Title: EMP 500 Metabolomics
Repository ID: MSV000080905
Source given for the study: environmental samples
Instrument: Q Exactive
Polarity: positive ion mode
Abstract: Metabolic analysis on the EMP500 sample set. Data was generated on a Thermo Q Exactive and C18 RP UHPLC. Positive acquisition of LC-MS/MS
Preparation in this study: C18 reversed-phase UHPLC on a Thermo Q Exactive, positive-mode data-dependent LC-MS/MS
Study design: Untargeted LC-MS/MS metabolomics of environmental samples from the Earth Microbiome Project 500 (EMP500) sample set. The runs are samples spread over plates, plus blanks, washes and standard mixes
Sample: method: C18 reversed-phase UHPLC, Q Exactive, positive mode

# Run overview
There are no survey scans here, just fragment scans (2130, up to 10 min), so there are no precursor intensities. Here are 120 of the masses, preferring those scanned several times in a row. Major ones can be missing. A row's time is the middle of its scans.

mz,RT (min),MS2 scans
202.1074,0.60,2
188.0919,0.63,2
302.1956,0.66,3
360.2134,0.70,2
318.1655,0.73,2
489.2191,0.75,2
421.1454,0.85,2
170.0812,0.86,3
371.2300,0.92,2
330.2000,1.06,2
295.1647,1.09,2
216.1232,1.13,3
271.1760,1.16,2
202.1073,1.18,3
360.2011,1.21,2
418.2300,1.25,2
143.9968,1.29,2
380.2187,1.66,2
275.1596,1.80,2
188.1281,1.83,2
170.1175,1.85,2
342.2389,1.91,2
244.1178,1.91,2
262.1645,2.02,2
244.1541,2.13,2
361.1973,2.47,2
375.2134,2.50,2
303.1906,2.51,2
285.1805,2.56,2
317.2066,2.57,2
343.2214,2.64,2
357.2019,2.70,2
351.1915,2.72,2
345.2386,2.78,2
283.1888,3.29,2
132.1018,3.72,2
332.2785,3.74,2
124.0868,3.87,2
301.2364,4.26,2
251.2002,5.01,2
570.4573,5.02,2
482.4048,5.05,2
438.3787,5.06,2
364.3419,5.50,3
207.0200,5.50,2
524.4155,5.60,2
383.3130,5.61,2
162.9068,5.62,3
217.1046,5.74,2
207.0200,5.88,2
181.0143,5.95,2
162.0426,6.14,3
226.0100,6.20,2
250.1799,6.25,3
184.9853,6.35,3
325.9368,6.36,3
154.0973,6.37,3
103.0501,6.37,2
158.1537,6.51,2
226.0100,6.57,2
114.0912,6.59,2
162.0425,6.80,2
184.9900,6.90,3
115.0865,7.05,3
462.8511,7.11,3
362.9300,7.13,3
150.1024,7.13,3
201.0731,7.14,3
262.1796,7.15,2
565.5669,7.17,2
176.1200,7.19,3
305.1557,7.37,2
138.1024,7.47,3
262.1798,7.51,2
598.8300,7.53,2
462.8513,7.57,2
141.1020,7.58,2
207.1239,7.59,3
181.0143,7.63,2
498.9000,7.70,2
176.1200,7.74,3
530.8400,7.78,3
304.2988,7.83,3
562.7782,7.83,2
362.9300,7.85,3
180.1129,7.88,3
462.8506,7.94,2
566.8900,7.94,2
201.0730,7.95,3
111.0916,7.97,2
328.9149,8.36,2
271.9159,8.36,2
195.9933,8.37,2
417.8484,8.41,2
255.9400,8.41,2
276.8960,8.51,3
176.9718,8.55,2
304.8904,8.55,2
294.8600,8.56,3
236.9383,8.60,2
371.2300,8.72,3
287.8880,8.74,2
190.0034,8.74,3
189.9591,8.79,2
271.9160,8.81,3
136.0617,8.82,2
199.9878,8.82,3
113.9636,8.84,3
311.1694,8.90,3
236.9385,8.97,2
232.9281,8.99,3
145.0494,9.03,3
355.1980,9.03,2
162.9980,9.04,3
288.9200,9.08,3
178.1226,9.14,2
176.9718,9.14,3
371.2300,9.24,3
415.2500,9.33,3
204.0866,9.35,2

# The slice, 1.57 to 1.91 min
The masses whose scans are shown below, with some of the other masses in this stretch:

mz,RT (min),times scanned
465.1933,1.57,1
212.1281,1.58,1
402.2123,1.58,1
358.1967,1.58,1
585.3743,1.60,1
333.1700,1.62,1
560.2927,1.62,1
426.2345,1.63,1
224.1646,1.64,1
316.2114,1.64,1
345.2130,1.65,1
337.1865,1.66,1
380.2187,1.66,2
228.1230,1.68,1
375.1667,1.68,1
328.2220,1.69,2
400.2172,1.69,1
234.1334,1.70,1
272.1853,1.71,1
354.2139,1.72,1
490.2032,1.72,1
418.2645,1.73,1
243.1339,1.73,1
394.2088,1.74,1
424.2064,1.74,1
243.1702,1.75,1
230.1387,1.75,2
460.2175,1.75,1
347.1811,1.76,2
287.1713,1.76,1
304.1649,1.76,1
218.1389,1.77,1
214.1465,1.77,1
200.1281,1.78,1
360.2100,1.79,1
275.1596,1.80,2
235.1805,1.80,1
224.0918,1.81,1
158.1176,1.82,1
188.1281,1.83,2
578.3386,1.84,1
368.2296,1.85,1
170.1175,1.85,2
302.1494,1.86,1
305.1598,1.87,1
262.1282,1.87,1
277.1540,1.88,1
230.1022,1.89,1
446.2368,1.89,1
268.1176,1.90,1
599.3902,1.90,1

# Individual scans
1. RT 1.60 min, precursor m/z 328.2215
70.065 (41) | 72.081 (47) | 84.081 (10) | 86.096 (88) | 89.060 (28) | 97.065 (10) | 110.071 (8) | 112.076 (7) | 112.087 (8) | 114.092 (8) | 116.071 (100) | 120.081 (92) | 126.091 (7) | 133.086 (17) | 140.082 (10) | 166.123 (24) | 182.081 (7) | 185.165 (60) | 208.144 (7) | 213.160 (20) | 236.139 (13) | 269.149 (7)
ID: Ion C16H30N3O4+, likely [M+H]+ of C16H29N3O4; structure open.
Ranked candidates for C16H29N3O4 [M+H]+: Val-Ile-Pro, CCC(C)C(NC(=O)C(N)C(C)C)C(=O)N1CCCC1C(=O)O 15% | Val-Leu-Pro, CC(C)CC(NC(=O)C(N)C(C)C)C(=O)N1CCCC1C(=O)O 14% | Leu-Val-Pro, CC(C)CC(N)C(=O)NC(C(=O)N1CCCC1C(=O)O)C(C)C 8% | Ile-Val-Pro, CCC(C)C(N)C(=O)NC(C(=O)N1CCCC1C(=O)O)C(C)C 5% | something else 58%
Assigned peaks: 70.065: C4H8N+ | 72.081: C4H10N+ | 84.081: C5H10N+ | 86.096: C5H12N+ | 97.065: C6H9O+ | 110.071: C5H8N3+ | 112.076: C6H10NO+ | 112.087: C5H10N3+ | 114.092: C6H12NO+ | 116.071: C5H10NO2+ | 120.081: C8H10N+ | 126.091: C7H12NO+ | 140.082: C6H10N3O+ | 166.123: C10H16NO+ | 182.081: C9H12NO3+ | 185.165: C10H21N2O+ | 208.144: C11H18N3O+ | 213.160: C11H21N2O2+ | 269.149: C13H21N2O4+

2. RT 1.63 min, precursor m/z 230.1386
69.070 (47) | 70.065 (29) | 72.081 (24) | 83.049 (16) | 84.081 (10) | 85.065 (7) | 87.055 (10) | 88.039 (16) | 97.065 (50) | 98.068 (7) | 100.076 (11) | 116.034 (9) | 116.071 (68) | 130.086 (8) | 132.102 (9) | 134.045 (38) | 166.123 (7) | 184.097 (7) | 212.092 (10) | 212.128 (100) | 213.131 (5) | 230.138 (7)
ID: Ion C11H20NO4+, likely [M+H]+ of C11H19NO4; structure open.
Assigned peaks: 69.070: C5H9+ | 70.065: C4H8N+ | 72.081: C4H10N+ | 83.049: C5H7O+ | 84.081: C5H10N+ | 85.065: C5H9O+ | 88.039: C3H6NO2+ | 97.065: C6H9O+ | 100.076: C5H10NO+ | 116.034: C4H6NO3+ | 116.071: C5H10NO2+ | 130.086: C6H12NO2+ | 132.102: C6H14NO2+ | 134.045: C4H8NO4+ | 166.123: C10H16NO+ | 184.097: C9H14NO3+ | 212.128: C11H18NO3+ | 230.138: precursor

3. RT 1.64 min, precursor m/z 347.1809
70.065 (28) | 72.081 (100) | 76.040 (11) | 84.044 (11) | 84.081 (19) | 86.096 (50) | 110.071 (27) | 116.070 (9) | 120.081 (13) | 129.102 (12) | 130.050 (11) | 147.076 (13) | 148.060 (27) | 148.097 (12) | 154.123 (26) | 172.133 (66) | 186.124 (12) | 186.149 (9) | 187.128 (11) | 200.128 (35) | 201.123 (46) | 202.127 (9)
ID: Tentative composition C15H27N2O7+.
Assigned peaks: 70.065: C4H8N+ | 72.081: C4H10N+ | 76.040: C2H6NO2+ | 84.044: C4H6NO+ | 84.081: C5H10N+ | 86.096: C5H12N+ | 116.070: C5H10NO2+ | 120.081: C8H10N+ | 129.102: C6H13N2O+ | 130.050: C5H8NO3+ | 147.076: C5H11N2O3+ | 148.060: C5H10NO4+ | 148.097: C6H14NO3+ | 154.123: C9H16NO+ | 172.133: C9H18NO2+ | 186.149: C10H20NO2+ | 200.128: C10H18NO3+ | 201.123: C9H17N2O3+

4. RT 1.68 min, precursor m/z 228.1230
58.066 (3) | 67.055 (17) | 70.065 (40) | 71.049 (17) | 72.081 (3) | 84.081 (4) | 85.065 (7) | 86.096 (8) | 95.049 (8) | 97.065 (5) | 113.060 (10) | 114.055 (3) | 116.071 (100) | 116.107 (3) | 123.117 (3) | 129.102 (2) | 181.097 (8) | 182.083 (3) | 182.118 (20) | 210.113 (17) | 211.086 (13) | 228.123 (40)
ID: Ion C11H18NO4+, likely [M+H]+ of C11H17NO4; structure open.
Ranked candidates for C11H17NO4 [M+H]+: CC(=CC(=O)N1CCCC1C(=O)O)CCO (in silico) 11% | O=C(O)C1CCCN1C(=O)CC=CCCO (in silico) 6% | something else 83%
Assigned peaks: 67.055: C5H7+ | 70.065: C4H8N+ | 71.049: C4H7O+ | 85.065: C5H9O+ | 86.096: C5H12N+ | 95.049: C6H7O+ | 97.065: C6H9O+ | 113.060: C6H9O2+ | 116.071: C5H10NO2+ | 182.118: C10H16NO2+ | 210.113: C11H16NO3+ | 228.123: precursor

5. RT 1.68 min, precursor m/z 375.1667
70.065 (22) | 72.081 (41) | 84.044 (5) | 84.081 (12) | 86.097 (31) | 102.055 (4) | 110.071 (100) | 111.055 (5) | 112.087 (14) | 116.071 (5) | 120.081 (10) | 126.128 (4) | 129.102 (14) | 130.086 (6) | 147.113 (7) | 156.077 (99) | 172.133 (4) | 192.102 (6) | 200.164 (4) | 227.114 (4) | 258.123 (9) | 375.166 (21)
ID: [M+H]+ of C18H22N4O5; a weak lead is CCOC(=O)NC(Cc1ccccc1)C(=O)NC(Cc1cnc[nH]1)C(=O)O or something close to it.
Assigned peaks: 70.065: C4H8N+ | 72.081: C4H10N+ | 84.044: C4H6NO+ | 84.081: C5H10N+ | 86.097: C5H12N+ | 102.055: C4H8NO2+ | 110.071: C5H8N3+ | 111.055: C5H7N2O+ | 112.087: C5H10N3+ | 116.071: C5H10NO2+ | 120.081: C8H10N+ | 126.128: C8H16N+ | 129.102: C6H13N2O+ | 130.086: C6H12NO2+ | 147.113: C6H15N2O2+ | 156.077: C6H10N3O2+ | 192.102: C11H14NO2+ | 258.123: C14H16N3O2+ | 375.166: precursor

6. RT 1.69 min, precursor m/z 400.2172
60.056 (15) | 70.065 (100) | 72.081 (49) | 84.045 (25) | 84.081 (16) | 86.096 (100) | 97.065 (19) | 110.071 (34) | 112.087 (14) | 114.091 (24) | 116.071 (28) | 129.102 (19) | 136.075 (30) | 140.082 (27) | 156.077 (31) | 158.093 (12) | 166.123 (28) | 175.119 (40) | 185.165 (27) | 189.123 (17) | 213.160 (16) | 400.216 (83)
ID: Ion formula C16H34NO10+; adduct and structure open. A better scan would help confirm this.
Assigned peaks: 97.065: C6H9O+ | 166.123: C10H16NO+ | 400.216: precursor

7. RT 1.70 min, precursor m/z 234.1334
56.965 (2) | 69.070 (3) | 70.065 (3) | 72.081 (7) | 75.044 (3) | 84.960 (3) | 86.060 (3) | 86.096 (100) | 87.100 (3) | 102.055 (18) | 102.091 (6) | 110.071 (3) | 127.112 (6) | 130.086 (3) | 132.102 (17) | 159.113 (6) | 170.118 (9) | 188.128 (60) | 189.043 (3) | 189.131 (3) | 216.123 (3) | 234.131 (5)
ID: Ion C10H20NO5+, likely [M+H]+ of C10H19NO5; structure open. Likely class: Carboxylic acids and derivatives.
Ranked candidates for C10H19NO5 [M+H]+: CCC(C)C(NC(=O)C(O)C(C)O)C(=O)O (in silico) 15% | something else 85%
Assigned peaks: 72.081: C4H10N+ | 86.096: C5H12N+ | 102.055: C4H8NO2+ | 102.091: C5H12NO+ | 127.112: C8H15O+ | 132.102: C6H14NO2+ | 170.118: C9H16NO2+ | 188.128: C9H18NO3+ | 234.131: precursor

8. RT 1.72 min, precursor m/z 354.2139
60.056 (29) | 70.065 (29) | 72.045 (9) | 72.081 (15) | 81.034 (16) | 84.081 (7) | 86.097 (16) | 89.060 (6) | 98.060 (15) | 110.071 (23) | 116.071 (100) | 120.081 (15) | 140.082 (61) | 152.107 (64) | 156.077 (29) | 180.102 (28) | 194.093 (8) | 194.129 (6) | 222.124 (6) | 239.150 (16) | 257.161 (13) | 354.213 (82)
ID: Tentative composition C16H28N5O4+. This ion alone may not settle the call.
Assigned peaks: 70.065: C4H8N+ | 72.045: C3H6NO+ | 72.081: C4H10N+ | 81.034: C5H5O+ | 84.081: C5H10N+ | 86.097: C5H12N+ | 98.060: C5H8NO+ | 110.071: C5H8N3+ | 116.071: C5H10NO2+ | 120.081: C8H10N+ | 140.082: C6H10N3O+ | 152.107: C9H14NO+ | 156.077: C6H10N3O2+ | 180.102: C10H14NO2+ | 194.093: C9H12N3O2+ | 194.129: C10H16N3O+ | 222.124: C11H16N3O2+ | 239.150: C11H19N4O2+ | 257.161: C11H21N4O3+ | 354.213: precursor

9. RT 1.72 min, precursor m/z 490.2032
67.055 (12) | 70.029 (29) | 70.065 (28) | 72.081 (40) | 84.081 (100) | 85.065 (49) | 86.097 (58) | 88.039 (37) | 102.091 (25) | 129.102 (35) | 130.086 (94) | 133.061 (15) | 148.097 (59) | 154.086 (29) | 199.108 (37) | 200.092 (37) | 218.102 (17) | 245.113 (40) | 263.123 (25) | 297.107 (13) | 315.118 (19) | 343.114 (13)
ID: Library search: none. Formula candidates: C20H32N3O11+ 0.39. Small ions: 148.097 C6H14NO3+, 88.039 C3H6NO2+, 86.097 C5H12N+, 85.065 C5H9O+, 84.081 C5H10N+, 72.081 C4H10N+, 70.065 C4H8N+, 70.029 C3H4NO+, 67.055 C5H7+.

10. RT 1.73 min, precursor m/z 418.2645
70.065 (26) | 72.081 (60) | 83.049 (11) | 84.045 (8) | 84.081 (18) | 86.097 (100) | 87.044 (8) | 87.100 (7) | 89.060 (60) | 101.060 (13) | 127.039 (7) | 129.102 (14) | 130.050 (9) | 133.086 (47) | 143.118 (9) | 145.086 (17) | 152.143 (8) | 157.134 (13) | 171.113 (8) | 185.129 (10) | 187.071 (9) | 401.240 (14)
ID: Ion formula C17H40NO10+; adduct and structure open.
Assigned peaks: 83.049: C5H7O+ | 87.044: C4H7O2+ | 89.060: C4H9O2+ | 101.060: C5H9O2+ | 127.039: C6H7O3+ | 133.086: C6H13O3+ | 145.086: C7H13O3+ | 152.143: C10H18N+ | 401.240: C17H37O10+

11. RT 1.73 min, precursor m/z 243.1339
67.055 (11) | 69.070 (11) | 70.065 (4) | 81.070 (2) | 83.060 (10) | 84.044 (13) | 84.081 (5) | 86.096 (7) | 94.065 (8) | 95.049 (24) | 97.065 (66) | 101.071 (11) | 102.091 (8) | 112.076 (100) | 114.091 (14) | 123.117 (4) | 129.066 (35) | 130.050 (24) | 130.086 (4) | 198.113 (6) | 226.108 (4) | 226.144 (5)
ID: Ion C11H19N2O4+, likely [M+H]+ of C11H18N2O4; structure open.
Ranked candidates for C11H18N2O4 [M+H]+: 5-amino-2-(hex-2-enoylamino)-5-oxopentanoic acid, CCCC=CC(=O)NC(CCC(N)=O)C(=O)O (in silico) 10% | something else 90%
Assigned peaks: 67.055: C5H7+ | 69.070: C5H9+ | 83.060: C4H7N2+ | 84.044: C4H6NO+ | 84.081: C5H10N+ | 86.096: C5H12N+ | 94.065: C6H8N+ | 95.049: C6H7O+ | 97.065: C6H9O+ | 101.071: C4H9N2O+ | 102.091: C5H12NO+ | 112.076: C6H10NO+ | 114.091: C6H12NO+ | 123.117: C9H15+ | 129.066: C5H9N2O2+ | 130.050: C5H8NO3+ | 198.113: C10H16NO3+

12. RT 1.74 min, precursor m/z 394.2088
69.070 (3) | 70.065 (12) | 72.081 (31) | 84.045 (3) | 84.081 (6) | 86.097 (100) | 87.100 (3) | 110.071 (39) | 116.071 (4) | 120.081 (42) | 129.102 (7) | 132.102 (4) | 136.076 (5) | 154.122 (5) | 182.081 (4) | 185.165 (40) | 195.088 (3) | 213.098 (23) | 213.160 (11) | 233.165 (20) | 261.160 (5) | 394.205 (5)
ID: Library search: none. Formula candidates: C18H28N5O5+ 0.10. Small ions: 136.076 C8H10NO+, 120.081 C8H10N+, 110.071 C5H8N3+, 86.097 C5H12N+, 84.081 C5H10N+, 72.081 C4H10N+, 70.065 C4H8N+.

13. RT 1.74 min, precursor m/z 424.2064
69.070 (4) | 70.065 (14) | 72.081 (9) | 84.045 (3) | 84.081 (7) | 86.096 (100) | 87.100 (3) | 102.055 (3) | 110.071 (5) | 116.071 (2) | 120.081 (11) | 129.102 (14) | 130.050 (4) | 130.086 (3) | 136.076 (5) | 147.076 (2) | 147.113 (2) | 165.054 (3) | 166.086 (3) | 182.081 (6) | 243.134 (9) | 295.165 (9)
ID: [M+H]+ of C20H29N3O7; a weak lead is Ile-Glu-Tyr, CCC(C)C(N)C(=O)NC(CCC(=O)O)C(=O)NC(Cc1ccc(O)cc1)C(=O)O or something close to it.
Ranked candidates for C20H29N3O7 [M+H]+: Leu-Glu-Tyr, CC(C)CC(N)C(=O)NC(CCC(=O)O)C(=O)NC(Cc1ccc(O)cc1)C(=O)O 6% | Ile-Glu-Tyr, CCC(C)C(N)C(=O)NC(CCC(=O)O)C(=O)NC(Cc1ccc(O)cc1)C(=O)O 6% | something else 88%
Assigned peaks: 70.065: C4H8N+ | 72.081: C4H10N+ | 84.081: C5H10N+ | 86.096: C5H12N+ | 110.071: C5H8N3+ | 120.081: C8H10N+ | 129.102: C6H13N2O+ | 130.050: C5H8NO3+ | 136.076: C8H10NO+ | 182.081: C9H12NO3+ | 243.134: C11H19N2O4+ | 295.165: C15H23N2O4+

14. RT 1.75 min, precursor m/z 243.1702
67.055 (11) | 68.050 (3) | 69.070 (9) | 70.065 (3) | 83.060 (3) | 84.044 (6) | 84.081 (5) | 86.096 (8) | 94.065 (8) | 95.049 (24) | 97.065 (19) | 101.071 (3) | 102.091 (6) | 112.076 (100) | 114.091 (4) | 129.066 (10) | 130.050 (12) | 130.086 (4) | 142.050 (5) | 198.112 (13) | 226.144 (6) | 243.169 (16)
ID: Ion C12H23N2O3+, likely [M+H]+ of C12H22N2O3; structure open.
Assigned peaks: 67.055: C5H7+ | 69.070: C5H9+ | 84.044: C4H6NO+ | 84.081: C5H10N+ | 86.096: C5H12N+ | 94.065: C6H8N+ | 95.049: C6H7O+ | 97.065: C6H9O+ | 102.091: C5H12NO+ | 112.076: C6H10NO+ | 114.091: C6H12NO+ | 129.066: C5H9N2O2+ | 130.050: C5H8NO3+ | 142.050: C6H8NO3+ | 198.112: C10H16NO3+ | 226.144: C12H20NO3+ | 243.169: precursor

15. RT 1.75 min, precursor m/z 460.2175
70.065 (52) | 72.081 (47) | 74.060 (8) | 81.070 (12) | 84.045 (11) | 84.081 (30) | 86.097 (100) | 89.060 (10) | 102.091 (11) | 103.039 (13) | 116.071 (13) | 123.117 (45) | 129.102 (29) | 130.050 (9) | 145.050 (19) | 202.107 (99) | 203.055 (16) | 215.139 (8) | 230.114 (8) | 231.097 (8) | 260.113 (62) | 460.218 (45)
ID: Tentative composition C21H34NO10+.
Assigned peaks: 70.065: C4H8N+ | 72.081: C4H10N+ | 74.060: C3H8NO+ | 81.070: C6H9+ | 84.045: C4H6NO+ | 84.081: C5H10N+ | 86.097: C5H12N+ | 89.060: C4H9O2+ | 102.091: C5H12NO+ | 103.039: C4H7O3+ | 116.071: C5H10NO2+ | 123.117: C9H15+ | 130.050: C5H8NO3+ | 145.050: C6H9O4+ | 202.107: C9H16NO4+ | 203.055: C8H11O6+ | 260.113: C11H18NO6+ | 460.218: precursor

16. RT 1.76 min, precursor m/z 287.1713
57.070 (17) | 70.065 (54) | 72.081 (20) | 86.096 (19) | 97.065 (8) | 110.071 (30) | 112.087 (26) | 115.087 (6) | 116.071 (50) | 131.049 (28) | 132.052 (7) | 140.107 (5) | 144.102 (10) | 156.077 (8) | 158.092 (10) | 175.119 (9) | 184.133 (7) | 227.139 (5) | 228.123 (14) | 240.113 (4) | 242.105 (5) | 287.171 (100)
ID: Ion C12H23N4O4+, likely [M+H]+ of C12H22N4O4; structure open. Likely class: Carboxylic acids and derivatives.
Assigned peaks: 57.070: C4H9+ | 70.065: C4H8N+ | 72.081: C4H10N+ | 86.096: C5H12N+ | 97.065: C6H9O+ | 110.071: C5H8N3+ | 112.087: C5H10N3+ | 115.087: C5H11N2O+ | 116.071: C5H10NO2+ | 131.049: C9H7O+ | 140.107: C8H14NO+ | 144.102: C7H14NO2+ | 156.077: C6H10N3O2+ | 158.092: C6H12N3O2+ | 175.119: C6H15N4O2+ | 184.133: C10H18NO2+ | 227.139: C11H19N2O3+ | 228.123: C11H18NO4+ | 287.171: precursor

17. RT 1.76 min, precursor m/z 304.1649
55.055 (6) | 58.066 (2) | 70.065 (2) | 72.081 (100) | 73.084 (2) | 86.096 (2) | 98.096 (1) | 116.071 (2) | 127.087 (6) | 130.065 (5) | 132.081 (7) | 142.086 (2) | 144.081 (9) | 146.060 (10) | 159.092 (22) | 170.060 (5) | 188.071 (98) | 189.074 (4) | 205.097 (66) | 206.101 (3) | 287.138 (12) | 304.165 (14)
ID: Level 2: Val-trp | C16H21N3O3 | [M+H]+ | CC(C)C(N)C(=O)NC(Cc1c[nH]c2ccccc12)C(=O)O.
Assigned peaks: 55.055: C4H7+ | 70.065: C4H8N+ | 72.081: C4H10N+ valine immonium | 86.096: C5H12N+ | 116.071: C5H10NO2+ | 127.087: C6H11N2O+ | 130.065: C9H8N+ indolylmethyl (quinolinium) | 132.081: C9H10N+ (piece *Cc1c[nH]c2ccccc12) | 144.081: C10H10N+ | 146.060: C9H8NO+ | 159.092: C10H11N2+ tryptophan immonium | 170.060: C11H8NO+ | 188.071: C11H10NO2+ (piece *C(Cc1c[nH]c2ccccc12)C(=O)O) | 205.097: C11H13N2O2+ (piece *NC(Cc1c[nH]c2ccccc12)C(=O)O) | 287.138: C16H19N2O3+ | 304.165: precursor

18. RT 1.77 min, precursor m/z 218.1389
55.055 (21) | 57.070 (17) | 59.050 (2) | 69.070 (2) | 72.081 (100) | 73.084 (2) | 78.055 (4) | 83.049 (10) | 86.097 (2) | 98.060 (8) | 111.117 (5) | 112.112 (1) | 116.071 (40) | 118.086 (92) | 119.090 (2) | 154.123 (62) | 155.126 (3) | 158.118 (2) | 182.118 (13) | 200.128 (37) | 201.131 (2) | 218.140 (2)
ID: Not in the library, but it fragments like 3-hydroxynonanoyl valine (CCCCCCC(O)CC(=O)NC(C(=O)O)C(C)C) offset by -56.0626 = -C4H8. So [M+H]+ of C10H19NO4. Reads as C4H8 fewer (shorter chain). The formula is firmer than the structure.
Assigned peaks: 55.055: C4H7+ | 69.070: C5H9+ | 72.081: C4H10N+ | 83.049: C5H7O+ | 98.060: C5H8NO+ | 111.117: C8H15+ | 116.071: C5H10NO2+ | 118.086: C5H12NO2+ | 154.123: C9H16NO+ | 182.118: C10H16NO2+ | 200.128: C10H18NO3+ | 218.140: precursor

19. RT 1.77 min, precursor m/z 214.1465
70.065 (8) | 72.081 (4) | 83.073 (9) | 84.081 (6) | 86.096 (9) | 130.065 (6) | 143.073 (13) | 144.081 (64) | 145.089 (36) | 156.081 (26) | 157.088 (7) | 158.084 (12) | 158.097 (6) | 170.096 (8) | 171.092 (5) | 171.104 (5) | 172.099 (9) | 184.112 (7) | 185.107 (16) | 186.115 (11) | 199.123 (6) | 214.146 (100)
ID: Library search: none. No confident formula. Losses from the precursor: C2H4 to 186.115, C3H6 to 172.099, C4H8 to 158.084. Small ions: 171.092 C11H11N2+, 170.096 C12H12N+, 158.097 C11H12N+, 156.081 C11H10N+, 144.081 C10H10N+.

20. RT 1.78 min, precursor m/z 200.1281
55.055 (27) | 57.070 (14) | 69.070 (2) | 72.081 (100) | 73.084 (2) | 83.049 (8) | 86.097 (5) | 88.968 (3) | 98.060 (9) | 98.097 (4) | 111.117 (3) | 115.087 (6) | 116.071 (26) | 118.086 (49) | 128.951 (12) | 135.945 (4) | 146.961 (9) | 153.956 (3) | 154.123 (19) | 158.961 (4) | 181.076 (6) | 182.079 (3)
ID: Comes out with scan 18, and together they fit one molecule, C10H19NO4, as [M+H]+ there and [M+H-H2O]+ here. That would make the ion C10H18NO3+.
Assigned peaks: 55.055: C4H7+ | 57.070: C4H9+ | 72.081: C4H10N+ | 83.049: C5H7O+ | 86.097: C5H12N+ | 98.060: C5H8NO+ | 98.097: C6H12N+ | 116.071: C5H10NO2+ | 118.086: C5H12NO2+ | 154.123: C9H16NO+

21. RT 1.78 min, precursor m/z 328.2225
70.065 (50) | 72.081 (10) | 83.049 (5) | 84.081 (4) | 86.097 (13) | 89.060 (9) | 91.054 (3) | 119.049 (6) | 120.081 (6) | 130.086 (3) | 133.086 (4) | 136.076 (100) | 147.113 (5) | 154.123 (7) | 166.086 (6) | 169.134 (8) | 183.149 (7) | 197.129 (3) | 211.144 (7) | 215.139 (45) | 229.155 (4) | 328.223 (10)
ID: [M+H]+ of C16H29N3O4; a weak lead is Ile-Pro-Val, CCC(C)C(N)C(=O)N1CCCC1C(=O)NC(C(=O)O)C(C)C or something close to it.
Assigned peaks: 70.065: C4H8N+ | 72.081: C4H10N+ | 83.049: C5H7O+ | 84.081: C5H10N+ | 86.097: C5H12N+ | 119.049: C8H7O+ | 120.081: C8H10N+ | 136.076: C8H10NO+ | 147.113: C6H15N2O2+ | 154.123: C9H16NO+ | 166.086: C9H12NO2+ | 169.134: C9H17N2O+ | 183.149: C10H19N2O+ | 211.144: C11H19N2O2+ | 215.139: C10H19N2O3+ | 328.223: precursor

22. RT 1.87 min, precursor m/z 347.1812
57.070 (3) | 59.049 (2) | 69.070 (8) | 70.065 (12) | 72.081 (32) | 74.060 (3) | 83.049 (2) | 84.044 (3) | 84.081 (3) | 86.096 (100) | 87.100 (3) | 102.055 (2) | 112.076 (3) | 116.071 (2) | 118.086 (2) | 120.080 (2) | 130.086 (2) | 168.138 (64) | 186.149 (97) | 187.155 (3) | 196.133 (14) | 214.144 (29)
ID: Ion C15H27N2O7+, likely [M+H]+ of C15H26N2O7; structure open.
Assigned peaks: 69.070: C5H9+ | 70.065: C4H8N+ | 72.081: C4H10N+ | 86.096: C5H12N+ | 168.138: C10H18NO+ | 186.149: C10H20NO2+ | 196.133: C11H18NO2+ | 214.144: C11H20NO3+

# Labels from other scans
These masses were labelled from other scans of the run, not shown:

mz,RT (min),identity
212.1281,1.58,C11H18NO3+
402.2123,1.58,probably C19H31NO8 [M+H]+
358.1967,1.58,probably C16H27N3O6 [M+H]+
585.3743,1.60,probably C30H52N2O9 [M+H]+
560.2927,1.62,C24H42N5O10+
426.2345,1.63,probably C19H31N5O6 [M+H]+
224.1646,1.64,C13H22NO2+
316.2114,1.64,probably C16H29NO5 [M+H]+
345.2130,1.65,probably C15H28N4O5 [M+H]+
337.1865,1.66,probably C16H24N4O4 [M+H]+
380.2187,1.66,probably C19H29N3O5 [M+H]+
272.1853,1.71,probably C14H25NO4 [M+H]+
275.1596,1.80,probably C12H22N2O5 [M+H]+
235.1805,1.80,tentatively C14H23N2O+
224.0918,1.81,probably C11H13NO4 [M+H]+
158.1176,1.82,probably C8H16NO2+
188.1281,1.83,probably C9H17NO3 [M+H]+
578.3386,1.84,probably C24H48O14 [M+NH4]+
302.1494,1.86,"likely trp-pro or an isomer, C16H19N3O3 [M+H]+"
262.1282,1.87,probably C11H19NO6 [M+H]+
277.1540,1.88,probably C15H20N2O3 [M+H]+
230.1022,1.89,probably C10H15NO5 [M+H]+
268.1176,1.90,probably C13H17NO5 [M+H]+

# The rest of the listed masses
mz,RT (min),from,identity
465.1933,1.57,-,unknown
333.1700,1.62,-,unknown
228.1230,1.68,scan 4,probably C11H17NO4 [M+H]+
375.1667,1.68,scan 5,"tentatively CCOC(=O)NC(Cc1ccccc1)C(=O)NC(Cc1cnc[nH]1)C(=O)O or an isomer, C18H22N4O5 [M+H]+"
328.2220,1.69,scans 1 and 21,"tentatively Ile-Pro-Val or an isomer, C16H29N3O4 [M+H]+"
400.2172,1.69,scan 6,probably C16H34NO10+
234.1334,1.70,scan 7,probably C10H19NO5 [M+H]+
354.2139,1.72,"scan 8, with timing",probably [M+NH4]+ of the molecule that gives 337.1865 (C16H24N4O4)
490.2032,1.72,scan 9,unknown
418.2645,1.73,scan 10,C17H40NO10+
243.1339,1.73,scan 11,probably C11H18N2O4 [M+H]+
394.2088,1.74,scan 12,unknown
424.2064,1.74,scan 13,"tentatively Ile-Glu-Tyr or an isomer, C20H29N3O7 [M+H]+"
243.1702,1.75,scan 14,probably C12H22N2O3 [M+H]+
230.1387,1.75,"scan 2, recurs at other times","probably C11H19NO4 [M+H]+ (perhaps background, or a peak's tail)"
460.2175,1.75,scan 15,tentatively C21H34NO10+
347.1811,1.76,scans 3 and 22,probably C15H26N2O7 [M+H]+
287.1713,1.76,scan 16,probably C12H22N4O4 [M+H]+
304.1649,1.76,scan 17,"putatively Val-trp, C16H21N3O3 [M+H]+"
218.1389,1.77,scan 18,probably C10H19NO4 [M+H]+
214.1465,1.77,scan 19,unknown
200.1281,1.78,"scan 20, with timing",probably [M+H-H2O]+ of the molecule that gives 218.1389 (C10H19NO4)
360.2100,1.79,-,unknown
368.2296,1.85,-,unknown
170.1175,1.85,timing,probably [M+H-H2O]+ of the molecule that gives 188.1281 (C9H17NO3)
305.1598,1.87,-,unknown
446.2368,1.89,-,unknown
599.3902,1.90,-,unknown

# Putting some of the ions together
- At 1.66 min, 2 masses probably come from one molecule, C16H24N4O4: 337.1865 [M+H]+ and 354.2139 [M+NH4]+.
- At 1.77 min, 2 masses probably come from one molecule, C10H19NO4: 218.1389 [M+H]+ and 200.1281 [M+H-H2O]+.
- At 1.83 min, 2 masses probably come from one molecule, C9H17NO3: 188.1281 [M+H]+ and 170.1175 [M+H-H2O]+.